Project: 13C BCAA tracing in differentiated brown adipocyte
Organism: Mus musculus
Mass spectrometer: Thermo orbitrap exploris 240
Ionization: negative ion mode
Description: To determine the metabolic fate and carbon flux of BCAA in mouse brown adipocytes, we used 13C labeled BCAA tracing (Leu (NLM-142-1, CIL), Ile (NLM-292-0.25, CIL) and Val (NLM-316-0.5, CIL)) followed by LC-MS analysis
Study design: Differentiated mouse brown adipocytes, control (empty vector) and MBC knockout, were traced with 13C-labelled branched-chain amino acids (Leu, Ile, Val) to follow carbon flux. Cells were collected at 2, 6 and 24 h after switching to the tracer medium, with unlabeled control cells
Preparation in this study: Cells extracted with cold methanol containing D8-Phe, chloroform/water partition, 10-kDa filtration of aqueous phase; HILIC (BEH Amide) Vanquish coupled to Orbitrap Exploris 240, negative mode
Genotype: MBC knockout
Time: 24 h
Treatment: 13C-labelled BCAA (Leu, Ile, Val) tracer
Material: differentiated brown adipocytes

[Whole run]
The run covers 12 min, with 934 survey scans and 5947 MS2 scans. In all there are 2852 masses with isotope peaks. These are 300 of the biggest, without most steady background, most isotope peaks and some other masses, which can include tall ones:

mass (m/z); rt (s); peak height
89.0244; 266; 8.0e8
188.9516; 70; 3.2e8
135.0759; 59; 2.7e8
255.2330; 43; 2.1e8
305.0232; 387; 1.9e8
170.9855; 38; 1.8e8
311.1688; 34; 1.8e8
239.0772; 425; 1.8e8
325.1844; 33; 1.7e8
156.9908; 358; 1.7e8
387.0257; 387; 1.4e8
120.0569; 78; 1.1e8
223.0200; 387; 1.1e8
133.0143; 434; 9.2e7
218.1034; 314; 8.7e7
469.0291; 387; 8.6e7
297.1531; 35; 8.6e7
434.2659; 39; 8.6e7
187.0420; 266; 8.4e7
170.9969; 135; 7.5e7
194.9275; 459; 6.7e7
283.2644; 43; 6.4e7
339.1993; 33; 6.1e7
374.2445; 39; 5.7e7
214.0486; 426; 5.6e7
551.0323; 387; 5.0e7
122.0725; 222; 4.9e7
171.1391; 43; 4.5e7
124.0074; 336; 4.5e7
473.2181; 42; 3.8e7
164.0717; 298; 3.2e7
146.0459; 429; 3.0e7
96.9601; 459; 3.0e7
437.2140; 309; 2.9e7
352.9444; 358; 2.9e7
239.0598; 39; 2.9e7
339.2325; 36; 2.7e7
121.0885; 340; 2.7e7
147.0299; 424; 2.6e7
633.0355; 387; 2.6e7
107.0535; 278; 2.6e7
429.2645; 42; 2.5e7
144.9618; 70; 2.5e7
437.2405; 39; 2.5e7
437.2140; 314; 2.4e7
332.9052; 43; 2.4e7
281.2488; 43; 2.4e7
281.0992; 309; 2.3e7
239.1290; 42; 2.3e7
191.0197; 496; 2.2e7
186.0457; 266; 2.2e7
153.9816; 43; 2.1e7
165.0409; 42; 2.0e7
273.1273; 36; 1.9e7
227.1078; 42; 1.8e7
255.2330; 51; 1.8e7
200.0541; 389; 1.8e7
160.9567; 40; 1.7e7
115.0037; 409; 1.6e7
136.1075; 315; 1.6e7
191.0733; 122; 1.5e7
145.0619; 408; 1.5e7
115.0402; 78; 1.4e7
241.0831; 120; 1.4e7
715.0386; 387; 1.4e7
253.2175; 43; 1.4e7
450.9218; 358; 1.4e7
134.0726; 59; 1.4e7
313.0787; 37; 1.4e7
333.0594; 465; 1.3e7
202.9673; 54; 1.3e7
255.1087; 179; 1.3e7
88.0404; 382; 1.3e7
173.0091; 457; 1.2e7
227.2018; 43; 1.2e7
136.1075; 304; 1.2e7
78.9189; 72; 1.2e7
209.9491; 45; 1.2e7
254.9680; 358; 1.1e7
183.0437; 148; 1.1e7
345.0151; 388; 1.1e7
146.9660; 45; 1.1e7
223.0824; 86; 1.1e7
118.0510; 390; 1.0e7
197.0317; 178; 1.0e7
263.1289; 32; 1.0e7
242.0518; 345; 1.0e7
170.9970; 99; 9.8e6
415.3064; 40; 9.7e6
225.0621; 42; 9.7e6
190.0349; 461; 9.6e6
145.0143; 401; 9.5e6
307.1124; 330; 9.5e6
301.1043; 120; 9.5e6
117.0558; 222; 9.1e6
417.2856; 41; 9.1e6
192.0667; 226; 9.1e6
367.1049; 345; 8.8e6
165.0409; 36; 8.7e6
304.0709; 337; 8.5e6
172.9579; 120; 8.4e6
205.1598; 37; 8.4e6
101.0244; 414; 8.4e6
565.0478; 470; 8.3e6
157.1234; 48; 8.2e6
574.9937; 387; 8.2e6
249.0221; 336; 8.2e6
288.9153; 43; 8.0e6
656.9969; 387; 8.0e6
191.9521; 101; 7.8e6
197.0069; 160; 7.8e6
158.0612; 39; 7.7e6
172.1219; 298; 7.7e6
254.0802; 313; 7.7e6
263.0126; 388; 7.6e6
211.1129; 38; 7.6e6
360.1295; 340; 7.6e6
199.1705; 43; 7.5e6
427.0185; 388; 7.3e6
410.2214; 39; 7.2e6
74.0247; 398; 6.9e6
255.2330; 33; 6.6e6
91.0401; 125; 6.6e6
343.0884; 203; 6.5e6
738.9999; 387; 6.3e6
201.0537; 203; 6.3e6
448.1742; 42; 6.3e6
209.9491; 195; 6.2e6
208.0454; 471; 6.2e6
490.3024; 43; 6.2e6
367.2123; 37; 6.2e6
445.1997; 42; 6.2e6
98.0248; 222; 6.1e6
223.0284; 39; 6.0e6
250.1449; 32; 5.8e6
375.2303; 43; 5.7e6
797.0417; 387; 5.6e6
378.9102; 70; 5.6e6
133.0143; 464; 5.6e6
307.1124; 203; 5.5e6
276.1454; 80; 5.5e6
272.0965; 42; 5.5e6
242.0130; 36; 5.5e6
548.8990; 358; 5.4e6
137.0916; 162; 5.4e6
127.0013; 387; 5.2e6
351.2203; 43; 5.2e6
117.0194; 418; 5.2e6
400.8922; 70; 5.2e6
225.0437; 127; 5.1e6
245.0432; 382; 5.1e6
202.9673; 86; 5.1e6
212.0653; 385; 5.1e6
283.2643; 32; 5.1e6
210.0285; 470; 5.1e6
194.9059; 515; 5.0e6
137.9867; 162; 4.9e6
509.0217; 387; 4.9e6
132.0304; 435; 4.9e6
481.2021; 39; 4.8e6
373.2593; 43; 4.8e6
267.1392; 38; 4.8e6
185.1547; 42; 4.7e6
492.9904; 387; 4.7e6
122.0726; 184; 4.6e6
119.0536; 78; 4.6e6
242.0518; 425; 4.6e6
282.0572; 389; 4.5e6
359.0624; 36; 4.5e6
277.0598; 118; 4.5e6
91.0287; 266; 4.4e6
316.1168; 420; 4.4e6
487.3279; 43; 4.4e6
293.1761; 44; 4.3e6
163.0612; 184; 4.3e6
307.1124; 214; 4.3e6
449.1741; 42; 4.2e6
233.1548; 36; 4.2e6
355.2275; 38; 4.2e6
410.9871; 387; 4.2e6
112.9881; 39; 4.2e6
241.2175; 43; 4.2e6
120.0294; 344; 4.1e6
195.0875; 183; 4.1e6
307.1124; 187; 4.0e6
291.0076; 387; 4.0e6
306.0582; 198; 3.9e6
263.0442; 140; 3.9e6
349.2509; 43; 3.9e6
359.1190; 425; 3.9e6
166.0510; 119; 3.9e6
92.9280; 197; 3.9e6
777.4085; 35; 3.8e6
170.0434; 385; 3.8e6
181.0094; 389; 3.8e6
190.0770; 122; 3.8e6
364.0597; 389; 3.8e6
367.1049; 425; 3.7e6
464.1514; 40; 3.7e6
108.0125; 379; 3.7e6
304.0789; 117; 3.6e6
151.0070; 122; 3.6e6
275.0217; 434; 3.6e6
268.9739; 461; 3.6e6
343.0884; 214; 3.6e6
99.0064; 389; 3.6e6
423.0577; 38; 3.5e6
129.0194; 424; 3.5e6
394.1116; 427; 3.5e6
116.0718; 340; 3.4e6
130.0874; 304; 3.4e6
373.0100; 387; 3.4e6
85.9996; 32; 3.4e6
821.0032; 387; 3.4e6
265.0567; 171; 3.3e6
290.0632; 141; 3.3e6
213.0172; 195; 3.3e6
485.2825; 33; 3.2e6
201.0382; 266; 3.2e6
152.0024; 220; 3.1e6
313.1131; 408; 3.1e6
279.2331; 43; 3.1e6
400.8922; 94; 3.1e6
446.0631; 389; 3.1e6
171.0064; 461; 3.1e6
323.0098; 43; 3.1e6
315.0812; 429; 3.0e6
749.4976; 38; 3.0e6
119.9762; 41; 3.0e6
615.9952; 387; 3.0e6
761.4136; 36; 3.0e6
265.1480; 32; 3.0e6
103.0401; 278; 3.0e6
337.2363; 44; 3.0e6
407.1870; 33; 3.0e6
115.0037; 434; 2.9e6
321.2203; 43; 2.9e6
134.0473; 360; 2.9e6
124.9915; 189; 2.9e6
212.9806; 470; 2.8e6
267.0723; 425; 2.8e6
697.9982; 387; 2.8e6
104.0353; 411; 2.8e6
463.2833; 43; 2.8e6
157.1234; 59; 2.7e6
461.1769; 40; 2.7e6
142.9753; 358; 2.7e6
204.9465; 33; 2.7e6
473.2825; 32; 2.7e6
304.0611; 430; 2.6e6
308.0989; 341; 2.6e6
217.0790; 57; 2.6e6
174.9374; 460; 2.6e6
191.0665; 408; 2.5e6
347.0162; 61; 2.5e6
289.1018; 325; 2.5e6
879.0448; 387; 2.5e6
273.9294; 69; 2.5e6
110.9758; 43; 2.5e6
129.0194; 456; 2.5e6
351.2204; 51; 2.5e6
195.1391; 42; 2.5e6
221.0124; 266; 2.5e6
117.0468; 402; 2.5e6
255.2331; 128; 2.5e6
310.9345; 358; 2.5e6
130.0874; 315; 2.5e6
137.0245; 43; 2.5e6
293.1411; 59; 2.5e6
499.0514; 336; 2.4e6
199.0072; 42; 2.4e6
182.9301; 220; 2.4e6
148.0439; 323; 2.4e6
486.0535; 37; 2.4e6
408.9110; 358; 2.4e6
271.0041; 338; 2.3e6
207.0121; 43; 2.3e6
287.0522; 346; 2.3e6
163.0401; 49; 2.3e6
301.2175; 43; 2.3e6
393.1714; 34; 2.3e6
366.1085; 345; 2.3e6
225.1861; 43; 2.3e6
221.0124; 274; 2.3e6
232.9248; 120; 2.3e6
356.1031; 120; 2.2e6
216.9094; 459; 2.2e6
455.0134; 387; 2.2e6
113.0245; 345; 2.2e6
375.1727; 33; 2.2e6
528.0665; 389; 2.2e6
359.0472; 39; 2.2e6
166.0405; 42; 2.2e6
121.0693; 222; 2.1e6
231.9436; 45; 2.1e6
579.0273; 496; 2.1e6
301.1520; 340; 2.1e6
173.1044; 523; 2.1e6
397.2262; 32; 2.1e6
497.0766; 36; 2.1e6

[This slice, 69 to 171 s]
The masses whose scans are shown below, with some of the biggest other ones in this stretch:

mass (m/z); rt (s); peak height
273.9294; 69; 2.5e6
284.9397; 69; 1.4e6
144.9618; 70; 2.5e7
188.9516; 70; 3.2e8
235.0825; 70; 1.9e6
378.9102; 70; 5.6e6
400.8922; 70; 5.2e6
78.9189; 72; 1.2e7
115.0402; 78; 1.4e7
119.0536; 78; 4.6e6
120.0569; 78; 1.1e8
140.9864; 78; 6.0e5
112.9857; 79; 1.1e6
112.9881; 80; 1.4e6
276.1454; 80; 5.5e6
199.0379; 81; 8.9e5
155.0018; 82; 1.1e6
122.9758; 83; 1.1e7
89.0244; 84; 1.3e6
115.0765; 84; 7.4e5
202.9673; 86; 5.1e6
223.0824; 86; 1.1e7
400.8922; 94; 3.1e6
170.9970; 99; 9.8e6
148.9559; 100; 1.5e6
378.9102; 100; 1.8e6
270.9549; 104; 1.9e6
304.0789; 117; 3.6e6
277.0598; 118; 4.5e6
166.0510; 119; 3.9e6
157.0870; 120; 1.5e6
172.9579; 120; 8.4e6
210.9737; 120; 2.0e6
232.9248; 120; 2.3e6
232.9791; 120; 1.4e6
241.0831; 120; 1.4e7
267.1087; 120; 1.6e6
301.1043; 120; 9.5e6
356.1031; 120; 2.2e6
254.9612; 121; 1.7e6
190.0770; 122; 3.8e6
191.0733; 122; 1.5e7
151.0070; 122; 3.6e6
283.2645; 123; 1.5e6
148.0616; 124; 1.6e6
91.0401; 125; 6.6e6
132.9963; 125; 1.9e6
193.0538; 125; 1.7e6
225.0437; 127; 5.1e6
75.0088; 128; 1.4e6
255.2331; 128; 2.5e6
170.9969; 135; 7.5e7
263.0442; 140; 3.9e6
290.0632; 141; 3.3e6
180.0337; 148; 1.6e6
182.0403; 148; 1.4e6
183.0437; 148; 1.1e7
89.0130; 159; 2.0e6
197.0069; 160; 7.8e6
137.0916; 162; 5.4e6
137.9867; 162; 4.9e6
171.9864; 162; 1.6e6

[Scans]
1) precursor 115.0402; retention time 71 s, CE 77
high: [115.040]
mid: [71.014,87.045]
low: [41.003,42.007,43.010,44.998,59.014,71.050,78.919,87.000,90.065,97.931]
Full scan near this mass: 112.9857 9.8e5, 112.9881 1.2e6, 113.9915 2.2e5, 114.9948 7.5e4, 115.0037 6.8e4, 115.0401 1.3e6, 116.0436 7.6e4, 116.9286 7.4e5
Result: The ion is C5H7O3-. Confidence 1.00.
Peak formulas, by exact mass: 115.040 = precursor | 87.045 = C4H7O2- (CO lost) | 71.050 = C4H7O- (CO2 lost) | 71.014 = C3H3O2- (C2H4O lost) | 59.014 = C2H3O2- (C3H4O lost) | 44.998 = CHO2- (C4H6O lost) | 41.003 = C2HO- (C3H6O2 lost)

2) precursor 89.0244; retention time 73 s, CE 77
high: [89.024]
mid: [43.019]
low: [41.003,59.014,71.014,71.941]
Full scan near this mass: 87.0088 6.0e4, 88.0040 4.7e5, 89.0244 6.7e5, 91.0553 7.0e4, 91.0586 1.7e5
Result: The ion is C3H5O3-. Confidence 1.00.
Peak formulas, by exact mass: 89.024 = precursor | 71.014 = C3H3O2- (H2O lost) | 59.014 = C2H3O2- (CH2O lost) | 43.019 = C2H3O- (CH2O2 lost) | 41.003 = C2HO- (CH4O2 lost)

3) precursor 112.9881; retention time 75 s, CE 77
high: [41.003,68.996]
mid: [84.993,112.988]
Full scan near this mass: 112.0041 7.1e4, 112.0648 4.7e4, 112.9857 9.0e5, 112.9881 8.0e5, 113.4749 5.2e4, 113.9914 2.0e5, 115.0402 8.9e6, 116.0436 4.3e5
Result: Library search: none. No formula scored well. Precursor loses CO to 84.993. By mass alone: 41.003 C2HO-.

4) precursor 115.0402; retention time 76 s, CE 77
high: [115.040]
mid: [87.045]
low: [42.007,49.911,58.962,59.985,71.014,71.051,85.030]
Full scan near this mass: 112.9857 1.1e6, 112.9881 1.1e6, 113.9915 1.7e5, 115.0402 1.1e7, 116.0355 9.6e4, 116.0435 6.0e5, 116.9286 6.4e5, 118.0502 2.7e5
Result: C5H7O3-; most likely C5H8O3 as [M-H]-. No structure assigned. Confidence 0.96.
Peak formulas, by exact mass: 115.040 = precursor | 87.045 = C4H7O2- (CO lost) | 85.030 = C4H5O2- (CH2O lost) | 71.051 = C4H7O- (CO2 lost) | 71.014 = C3H3O2- (C2H4O lost)
Ranked candidates for C5H8O3 [M-H]-: 7% 3-hydroxy-3-methyl-2-oxobutanal, CC(C)(O)C(=O)C=O | 5% 2-Oxopentanoic acid, CCCC(=O)C(=O)O | 4% alpha-Ketoisovaleric acid, CC(C)C(=O)C(=O)O | 3% 1,2-dihydroxypent-1-en-3-one, CCC(=O)C(O)=CO | 81% other

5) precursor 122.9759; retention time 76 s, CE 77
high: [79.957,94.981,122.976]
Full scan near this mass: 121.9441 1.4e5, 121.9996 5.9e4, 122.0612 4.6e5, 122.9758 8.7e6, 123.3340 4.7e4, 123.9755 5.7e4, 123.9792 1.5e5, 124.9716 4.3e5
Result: C2H3O4S-; most likely C2H4O4S as [M-H]-. No structure assigned. Confidence 1.00. Likely class: Organic sulfonic acids and derivatives.
Peak formulas, by exact mass: 122.976 = precursor | 94.981 = CH3O3S- (CO lost)
Ranked candidates for C2H4O4S [M-H]-: 48% Sulfoacetaldehyde, O=CCS(=O)(=O)O | 4% oxirane-2-sulfonic acid, O=S(=O)(O)C1CO1 | 48% other

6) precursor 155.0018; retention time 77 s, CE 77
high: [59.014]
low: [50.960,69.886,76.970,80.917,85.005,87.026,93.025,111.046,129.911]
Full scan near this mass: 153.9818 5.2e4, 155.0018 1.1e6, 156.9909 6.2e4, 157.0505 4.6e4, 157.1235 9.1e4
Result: Best ion formula, uncertain: C3H7O5S-. This scan alone may not settle the call. Confidence 0.75.
Peak formulas, by exact mass: 76.970 = CHO2S- (C2H6O3 lost) | 59.014 = C2H3O2- (CH4O3S lost)

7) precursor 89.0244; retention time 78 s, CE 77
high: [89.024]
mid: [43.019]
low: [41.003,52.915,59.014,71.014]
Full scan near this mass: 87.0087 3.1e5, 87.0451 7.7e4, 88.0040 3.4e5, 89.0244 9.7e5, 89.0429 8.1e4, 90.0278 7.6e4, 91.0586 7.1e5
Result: The ion is C3H5O3-. Confidence 1.00.
Peak formulas, by exact mass: 89.024 = precursor | 71.014 = C3H3O2- (H2O lost) | 59.014 = C2H3O2- (CH2O lost) | 43.019 = C2H3O- (CH2O2 lost) | 41.003 = C2HO- (CH4O2 lost)

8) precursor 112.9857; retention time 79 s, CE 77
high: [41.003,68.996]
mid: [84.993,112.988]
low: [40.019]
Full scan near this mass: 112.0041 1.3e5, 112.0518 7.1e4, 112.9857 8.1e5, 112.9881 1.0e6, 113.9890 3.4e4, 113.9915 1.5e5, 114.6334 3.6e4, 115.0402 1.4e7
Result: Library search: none. No formula scored well. Precursor loses CO2 to 68.996. By mass alone: 41.003 C2HO-.

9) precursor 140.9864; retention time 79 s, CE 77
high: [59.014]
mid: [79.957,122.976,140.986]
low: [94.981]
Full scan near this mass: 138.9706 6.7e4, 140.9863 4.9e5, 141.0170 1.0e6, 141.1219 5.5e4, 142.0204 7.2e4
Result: The ion is C2H5O5S-. Confidence 1.00. Likely class: Organic sulfonic acids and derivatives.
Peak formulas, by exact mass: 140.986 = precursor | 122.976 = C2H3O4S- (H2O lost) | 94.981 = CH3O3S- (CH2O2 lost) | 59.014 = C2H3O2- (H2O3S lost)

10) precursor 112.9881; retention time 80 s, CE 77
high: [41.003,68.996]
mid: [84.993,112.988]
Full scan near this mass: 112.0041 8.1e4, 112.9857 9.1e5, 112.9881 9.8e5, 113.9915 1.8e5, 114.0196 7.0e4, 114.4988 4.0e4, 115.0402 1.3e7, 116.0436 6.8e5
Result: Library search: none. No formula scored well. Precursor loses CO to 84.993. By mass alone: 41.003 C2HO-.

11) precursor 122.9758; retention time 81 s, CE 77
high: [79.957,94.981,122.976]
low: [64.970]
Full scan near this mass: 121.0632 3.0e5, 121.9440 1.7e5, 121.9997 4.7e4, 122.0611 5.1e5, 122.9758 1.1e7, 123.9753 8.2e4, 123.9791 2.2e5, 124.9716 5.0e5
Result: C2H3O4S-; most likely C2H4O4S as [M-H]-. No structure assigned. Confidence 1.00. Likely class: Organic sulfonic acids and derivatives.
Peak formulas, by exact mass: 122.976 = precursor | 94.981 = CH3O3S- (CO lost)
Ranked candidates for C2H4O4S [M-H]-: 48% Sulfoacetaldehyde, O=CCS(=O)(=O)O | 4% oxirane-2-sulfonic acid, O=S(=O)(O)C1CO1 | 48% other

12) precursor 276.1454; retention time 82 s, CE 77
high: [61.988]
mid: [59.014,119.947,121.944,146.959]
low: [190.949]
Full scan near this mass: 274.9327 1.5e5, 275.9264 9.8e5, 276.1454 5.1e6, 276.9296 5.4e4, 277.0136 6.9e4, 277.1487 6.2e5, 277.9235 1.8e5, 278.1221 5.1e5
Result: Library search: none. Candidate ion formulas, none certain: C12H22NO6- 0.76. By mass alone: 59.014 C2H3O2-.

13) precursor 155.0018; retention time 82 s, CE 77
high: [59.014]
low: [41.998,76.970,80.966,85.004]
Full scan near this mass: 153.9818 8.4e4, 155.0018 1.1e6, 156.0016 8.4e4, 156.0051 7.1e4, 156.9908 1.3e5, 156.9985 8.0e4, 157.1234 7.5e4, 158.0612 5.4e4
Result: Best ion formula, uncertain: C3H7O5S-. This scan alone may not settle the call. Confidence 0.75.
Peak formulas, by exact mass: 76.970 = CHO2S- (C2H6O3 lost) | 59.014 = C2H3O2- (CH4O3S lost)

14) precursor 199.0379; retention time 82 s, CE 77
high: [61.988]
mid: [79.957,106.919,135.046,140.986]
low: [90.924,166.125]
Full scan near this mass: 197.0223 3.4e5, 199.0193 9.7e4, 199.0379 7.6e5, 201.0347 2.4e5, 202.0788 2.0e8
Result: Likely inorganic or metal-containing ion. Confidence 0.80.

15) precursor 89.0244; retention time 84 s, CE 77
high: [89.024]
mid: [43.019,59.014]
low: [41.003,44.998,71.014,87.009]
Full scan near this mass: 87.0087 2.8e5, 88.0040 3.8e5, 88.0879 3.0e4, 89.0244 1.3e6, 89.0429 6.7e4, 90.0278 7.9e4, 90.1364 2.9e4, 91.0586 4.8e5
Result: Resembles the [M-H]- spectrum of 4-hydroxycyclohexanecarboxylic acid (O=C(O)C1CCC(O)CC1, m/z 143.0714); the precursor differs by -C4H6. Formula C3H6O3, [M-H]-. The scaffold is a hypothesis.
Peak formulas, by exact mass: 89.024 = precursor | 71.014 = C3H3O2- (H2O lost) | 59.014 = C2H3O2- (CH2O lost) | 44.998 = CHO2- (C2H4O lost) | 43.019 = C2H3O- (CH2O2 lost) | 41.003 = C2HO- (CH4O2 lost)

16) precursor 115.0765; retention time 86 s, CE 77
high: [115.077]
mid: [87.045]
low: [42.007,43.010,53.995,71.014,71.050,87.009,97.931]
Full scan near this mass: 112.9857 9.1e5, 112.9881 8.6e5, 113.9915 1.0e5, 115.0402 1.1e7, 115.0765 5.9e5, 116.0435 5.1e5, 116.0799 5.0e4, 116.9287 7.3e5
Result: C6H11O2-; most likely C6H12O2 as [M-H]-. No structure assigned. Confidence 1.00. Likely class: Fatty Acyls.
Peak formulas, by exact mass: 115.077 = precursor | 87.045 = C4H7O2- (C2H4 lost) | 71.050 = C4H7O- (C2H4O lost) | 71.014 = C3H3O2- (C3H8 lost)
Ranked candidates for C6H12O2 [M-H]-: 44% 2,2-dimethylbutyric acid, CCC(C)(C)C(=O)O | 19% hexanoate, CCCCCC(=O)O | 10% 2-ethylbutyric acid, CCC(CC)C(=O)O | 4% 2-Methylvaleric Acid, CCCC(C)C(=O)O | 3% 4-Methylvaleric acid, CC(C)CCC(=O)O | 20% other

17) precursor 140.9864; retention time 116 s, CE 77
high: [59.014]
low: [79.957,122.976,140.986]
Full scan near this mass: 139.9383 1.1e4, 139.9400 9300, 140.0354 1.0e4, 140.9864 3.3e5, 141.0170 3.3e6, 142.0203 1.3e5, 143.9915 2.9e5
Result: The ion is C2H5O5S-. Confidence 1.00. Likely class: Organic sulfonic acids and derivatives.
Peak formulas, by exact mass: 140.986 = precursor | 122.976 = C2H3O4S- (H2O lost) | 59.014 = C2H3O2- (H2O3S lost)

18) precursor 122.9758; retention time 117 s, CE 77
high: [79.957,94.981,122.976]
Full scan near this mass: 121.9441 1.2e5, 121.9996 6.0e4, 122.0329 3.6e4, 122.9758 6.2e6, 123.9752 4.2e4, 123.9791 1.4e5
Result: C2H3O4S-; most likely C2H4O4S as [M-H]-. No structure assigned. Confidence 1.00. Likely class: Organic sulfonic acids and derivatives.
Peak formulas, by exact mass: 122.976 = precursor | 94.981 = CH3O3S- (CO lost)
Ranked candidates for C2H4O4S [M-H]-: 48% Sulfoacetaldehyde, O=CCS(=O)(=O)O | 4% oxirane-2-sulfonic acid, O=S(=O)(O)C1CO1 | 48% other

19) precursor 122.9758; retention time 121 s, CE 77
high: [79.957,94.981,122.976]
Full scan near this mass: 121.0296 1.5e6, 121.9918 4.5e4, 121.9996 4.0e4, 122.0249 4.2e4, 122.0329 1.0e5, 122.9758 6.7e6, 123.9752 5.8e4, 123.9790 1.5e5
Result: C2H3O4S-; most likely C2H4O4S as [M-H]-. No structure assigned. Confidence 1.00. Likely class: Organic sulfonic acids and derivatives.
Peak formulas, by exact mass: 122.976 = precursor | 94.981 = CH3O3S- (CO lost)
Ranked candidates for C2H4O4S [M-H]-: 48% Sulfoacetaldehyde, O=CCS(=O)(=O)O | 4% oxirane-2-sulfonic acid, O=S(=O)(O)C1CO1 | 48% other

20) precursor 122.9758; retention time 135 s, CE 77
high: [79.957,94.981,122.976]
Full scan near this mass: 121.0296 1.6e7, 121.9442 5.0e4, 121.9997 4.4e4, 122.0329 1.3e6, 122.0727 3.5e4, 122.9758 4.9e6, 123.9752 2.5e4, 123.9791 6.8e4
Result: C2H3O4S-; most likely C2H4O4S as [M-H]-. No structure assigned. Confidence 1.00. Likely class: Organic sulfonic acids and derivatives.
Peak formulas, by exact mass: 122.976 = precursor | 94.981 = CH3O3S- (CO lost)
Ranked candidates for C2H4O4S [M-H]-: 48% Sulfoacetaldehyde, O=CCS(=O)(=O)O | 4% oxirane-2-sulfonic acid, O=S(=O)(O)C1CO1 | 48% other

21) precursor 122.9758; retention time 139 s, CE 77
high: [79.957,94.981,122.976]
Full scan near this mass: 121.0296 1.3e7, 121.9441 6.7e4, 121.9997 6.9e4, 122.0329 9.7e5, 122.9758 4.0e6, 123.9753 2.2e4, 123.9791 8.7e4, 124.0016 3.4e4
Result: C2H3O4S-; most likely C2H4O4S as [M-H]-. No structure assigned. Confidence 1.00. Likely class: Organic sulfonic acids and derivatives.
Peak formulas, by exact mass: 122.976 = precursor | 94.981 = CH3O3S- (CO lost)
Ranked candidates for C2H4O4S [M-H]-: 48% Sulfoacetaldehyde, O=CCS(=O)(=O)O | 4% oxirane-2-sulfonic acid, O=S(=O)(O)C1CO1 | 48% other

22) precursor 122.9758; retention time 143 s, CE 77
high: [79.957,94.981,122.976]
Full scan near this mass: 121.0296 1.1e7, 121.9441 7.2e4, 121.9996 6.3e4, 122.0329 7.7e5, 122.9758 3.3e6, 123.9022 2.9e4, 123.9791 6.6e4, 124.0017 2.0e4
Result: C2H3O4S-; most likely C2H4O4S as [M-H]-. No structure assigned. Confidence 1.00. Likely class: Organic sulfonic acids and derivatives.
Peak formulas, by exact mass: 122.976 = precursor | 94.981 = CH3O3S- (CO lost)
Ranked candidates for C2H4O4S [M-H]-: 48% Sulfoacetaldehyde, O=CCS(=O)(=O)O | 4% oxirane-2-sulfonic acid, O=S(=O)(O)C1CO1 | 48% other

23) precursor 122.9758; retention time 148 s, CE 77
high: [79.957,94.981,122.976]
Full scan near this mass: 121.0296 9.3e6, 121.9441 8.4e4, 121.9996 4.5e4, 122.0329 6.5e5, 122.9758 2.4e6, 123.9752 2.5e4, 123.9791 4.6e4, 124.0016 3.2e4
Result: C2H3O4S-; most likely C2H4O4S as [M-H]-. No structure assigned. Confidence 1.00. Likely class: Organic sulfonic acids and derivatives.
Peak formulas, by exact mass: 122.976 = precursor | 94.981 = CH3O3S- (CO lost)
Ranked candidates for C2H4O4S [M-H]-: 48% Sulfoacetaldehyde, O=CCS(=O)(=O)O | 4% oxirane-2-sulfonic acid, O=S(=O)(O)C1CO1 | 48% other

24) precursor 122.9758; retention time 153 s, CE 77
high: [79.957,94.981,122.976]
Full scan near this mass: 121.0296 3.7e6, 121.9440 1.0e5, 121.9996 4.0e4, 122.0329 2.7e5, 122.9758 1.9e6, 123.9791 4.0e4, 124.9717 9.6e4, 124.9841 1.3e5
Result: C2H3O4S-; most likely C2H4O4S as [M-H]-. No structure assigned. Confidence 1.00. Likely class: Organic sulfonic acids and derivatives.
Peak formulas, by exact mass: 122.976 = precursor | 94.981 = CH3O3S- (CO lost)
Ranked candidates for C2H4O4S [M-H]-: 48% Sulfoacetaldehyde, O=CCS(=O)(=O)O | 4% oxirane-2-sulfonic acid, O=S(=O)(O)C1CO1 | 48% other

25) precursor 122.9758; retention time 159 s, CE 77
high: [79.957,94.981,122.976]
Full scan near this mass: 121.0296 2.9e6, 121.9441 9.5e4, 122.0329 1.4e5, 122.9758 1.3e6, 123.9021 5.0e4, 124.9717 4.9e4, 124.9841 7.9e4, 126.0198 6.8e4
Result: C2H3O4S-; most likely C2H4O4S as [M-H]-. No structure assigned. Confidence 1.00. Likely class: Organic sulfonic acids and derivatives.
Peak formulas, by exact mass: 122.976 = precursor | 94.981 = CH3O3S- (CO lost)
Ranked candidates for C2H4O4S [M-H]-: 48% Sulfoacetaldehyde, O=CCS(=O)(=O)O | 4% oxirane-2-sulfonic acid, O=S(=O)(O)C1CO1 | 48% other

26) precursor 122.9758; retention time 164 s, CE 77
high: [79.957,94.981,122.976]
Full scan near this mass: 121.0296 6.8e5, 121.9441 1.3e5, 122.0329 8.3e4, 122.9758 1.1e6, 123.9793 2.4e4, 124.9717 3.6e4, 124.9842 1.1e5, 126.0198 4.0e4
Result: C2H3O4S-; most likely C2H4O4S as [M-H]-. No structure assigned. Confidence 1.00. Likely class: Organic sulfonic acids and derivatives.
Peak formulas, by exact mass: 122.976 = precursor | 94.981 = CH3O3S- (CO lost)
Ranked candidates for C2H4O4S [M-H]-: 48% Sulfoacetaldehyde, O=CCS(=O)(=O)O | 4% oxirane-2-sulfonic acid, O=S(=O)(O)C1CO1 | 48% other

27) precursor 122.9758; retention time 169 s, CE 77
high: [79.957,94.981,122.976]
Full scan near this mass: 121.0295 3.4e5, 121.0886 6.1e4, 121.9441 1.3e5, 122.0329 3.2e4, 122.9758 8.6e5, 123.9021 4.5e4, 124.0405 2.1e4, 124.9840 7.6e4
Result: C2H3O4S-; most likely C2H4O4S as [M-H]-. No structure assigned. Confidence 1.00. Likely class: Organic sulfonic acids and derivatives.
Peak formulas, by exact mass: 122.976 = precursor | 94.981 = CH3O3S- (CO lost)
Ranked candidates for C2H4O4S [M-H]-: 48% Sulfoacetaldehyde, O=CCS(=O)(=O)O | 4% oxirane-2-sulfonic acid, O=S(=O)(O)C1CO1 | 48% other

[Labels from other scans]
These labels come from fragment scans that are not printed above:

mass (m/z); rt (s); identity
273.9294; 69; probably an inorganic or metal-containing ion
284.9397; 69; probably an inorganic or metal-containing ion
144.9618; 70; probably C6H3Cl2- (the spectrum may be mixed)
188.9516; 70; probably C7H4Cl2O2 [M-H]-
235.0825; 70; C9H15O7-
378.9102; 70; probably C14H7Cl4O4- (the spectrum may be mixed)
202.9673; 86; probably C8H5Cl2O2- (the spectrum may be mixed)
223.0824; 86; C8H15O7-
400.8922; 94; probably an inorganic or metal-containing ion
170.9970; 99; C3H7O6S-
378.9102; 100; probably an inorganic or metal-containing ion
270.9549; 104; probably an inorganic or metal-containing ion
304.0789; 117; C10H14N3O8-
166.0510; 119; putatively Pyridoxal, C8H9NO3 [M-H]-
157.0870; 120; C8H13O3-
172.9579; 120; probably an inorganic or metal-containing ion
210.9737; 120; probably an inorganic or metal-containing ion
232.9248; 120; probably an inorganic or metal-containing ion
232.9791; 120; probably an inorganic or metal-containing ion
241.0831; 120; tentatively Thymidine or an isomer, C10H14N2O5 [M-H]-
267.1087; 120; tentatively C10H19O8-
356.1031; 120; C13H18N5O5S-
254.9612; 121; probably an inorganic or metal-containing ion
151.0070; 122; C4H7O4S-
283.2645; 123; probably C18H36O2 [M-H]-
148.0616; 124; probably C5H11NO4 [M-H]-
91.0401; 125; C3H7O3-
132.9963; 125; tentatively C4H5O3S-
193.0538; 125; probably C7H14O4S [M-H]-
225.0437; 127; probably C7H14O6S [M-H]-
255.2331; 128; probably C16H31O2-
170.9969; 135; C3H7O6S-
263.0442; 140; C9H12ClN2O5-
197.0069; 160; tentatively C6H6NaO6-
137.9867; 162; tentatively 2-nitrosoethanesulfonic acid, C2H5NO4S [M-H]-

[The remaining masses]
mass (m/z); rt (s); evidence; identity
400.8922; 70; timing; probably [2M+Na-2H]- of the molecule that gives 188.9516 (C7H4Cl2O2)
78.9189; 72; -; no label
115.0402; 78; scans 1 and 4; probably C5H8O3 [M-H]-
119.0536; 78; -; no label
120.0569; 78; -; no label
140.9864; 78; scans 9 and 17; C2H5O5S-
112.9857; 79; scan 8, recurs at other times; no label (perhaps background, or a peak's tail)
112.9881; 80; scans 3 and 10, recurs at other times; no label (perhaps background, or a peak's tail)
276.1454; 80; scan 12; no label
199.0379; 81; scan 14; probably an inorganic or metal-containing ion
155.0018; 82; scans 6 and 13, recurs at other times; tentatively C3H7O5S- (perhaps background, or a peak's tail)
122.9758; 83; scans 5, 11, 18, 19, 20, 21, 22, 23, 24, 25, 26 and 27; probably C2H4O4S [M-H]-
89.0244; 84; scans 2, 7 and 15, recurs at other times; probably C3H6O3 [M-H]- (perhaps background, or a peak's tail)
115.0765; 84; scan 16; probably C6H12O2 [M-H]-
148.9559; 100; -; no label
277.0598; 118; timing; probably [M+Cl]- of the molecule that gives 241.0831 (tentatively Thymidine or an isomer)
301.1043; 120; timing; probably [M+CH3COO]- of the molecule that gives 241.0831 (tentatively Thymidine or an isomer)
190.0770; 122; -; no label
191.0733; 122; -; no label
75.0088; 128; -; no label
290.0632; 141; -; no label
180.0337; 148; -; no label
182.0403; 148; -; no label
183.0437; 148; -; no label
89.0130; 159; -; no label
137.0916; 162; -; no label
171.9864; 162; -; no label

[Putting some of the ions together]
- At 70 s, 2 masses probably come from one molecule, C7H4Cl2O2: 188.9516 [M-H]- and 400.8922 [2M+Na-2H]-.
- At 120 s, 3 masses probably come from one molecule, tentatively Thymidine or an isomer (C10H14N2O5): 241.0831 [M-H]-, 301.1043 [M+CH3COO]- and 277.0598 [M+Cl]-.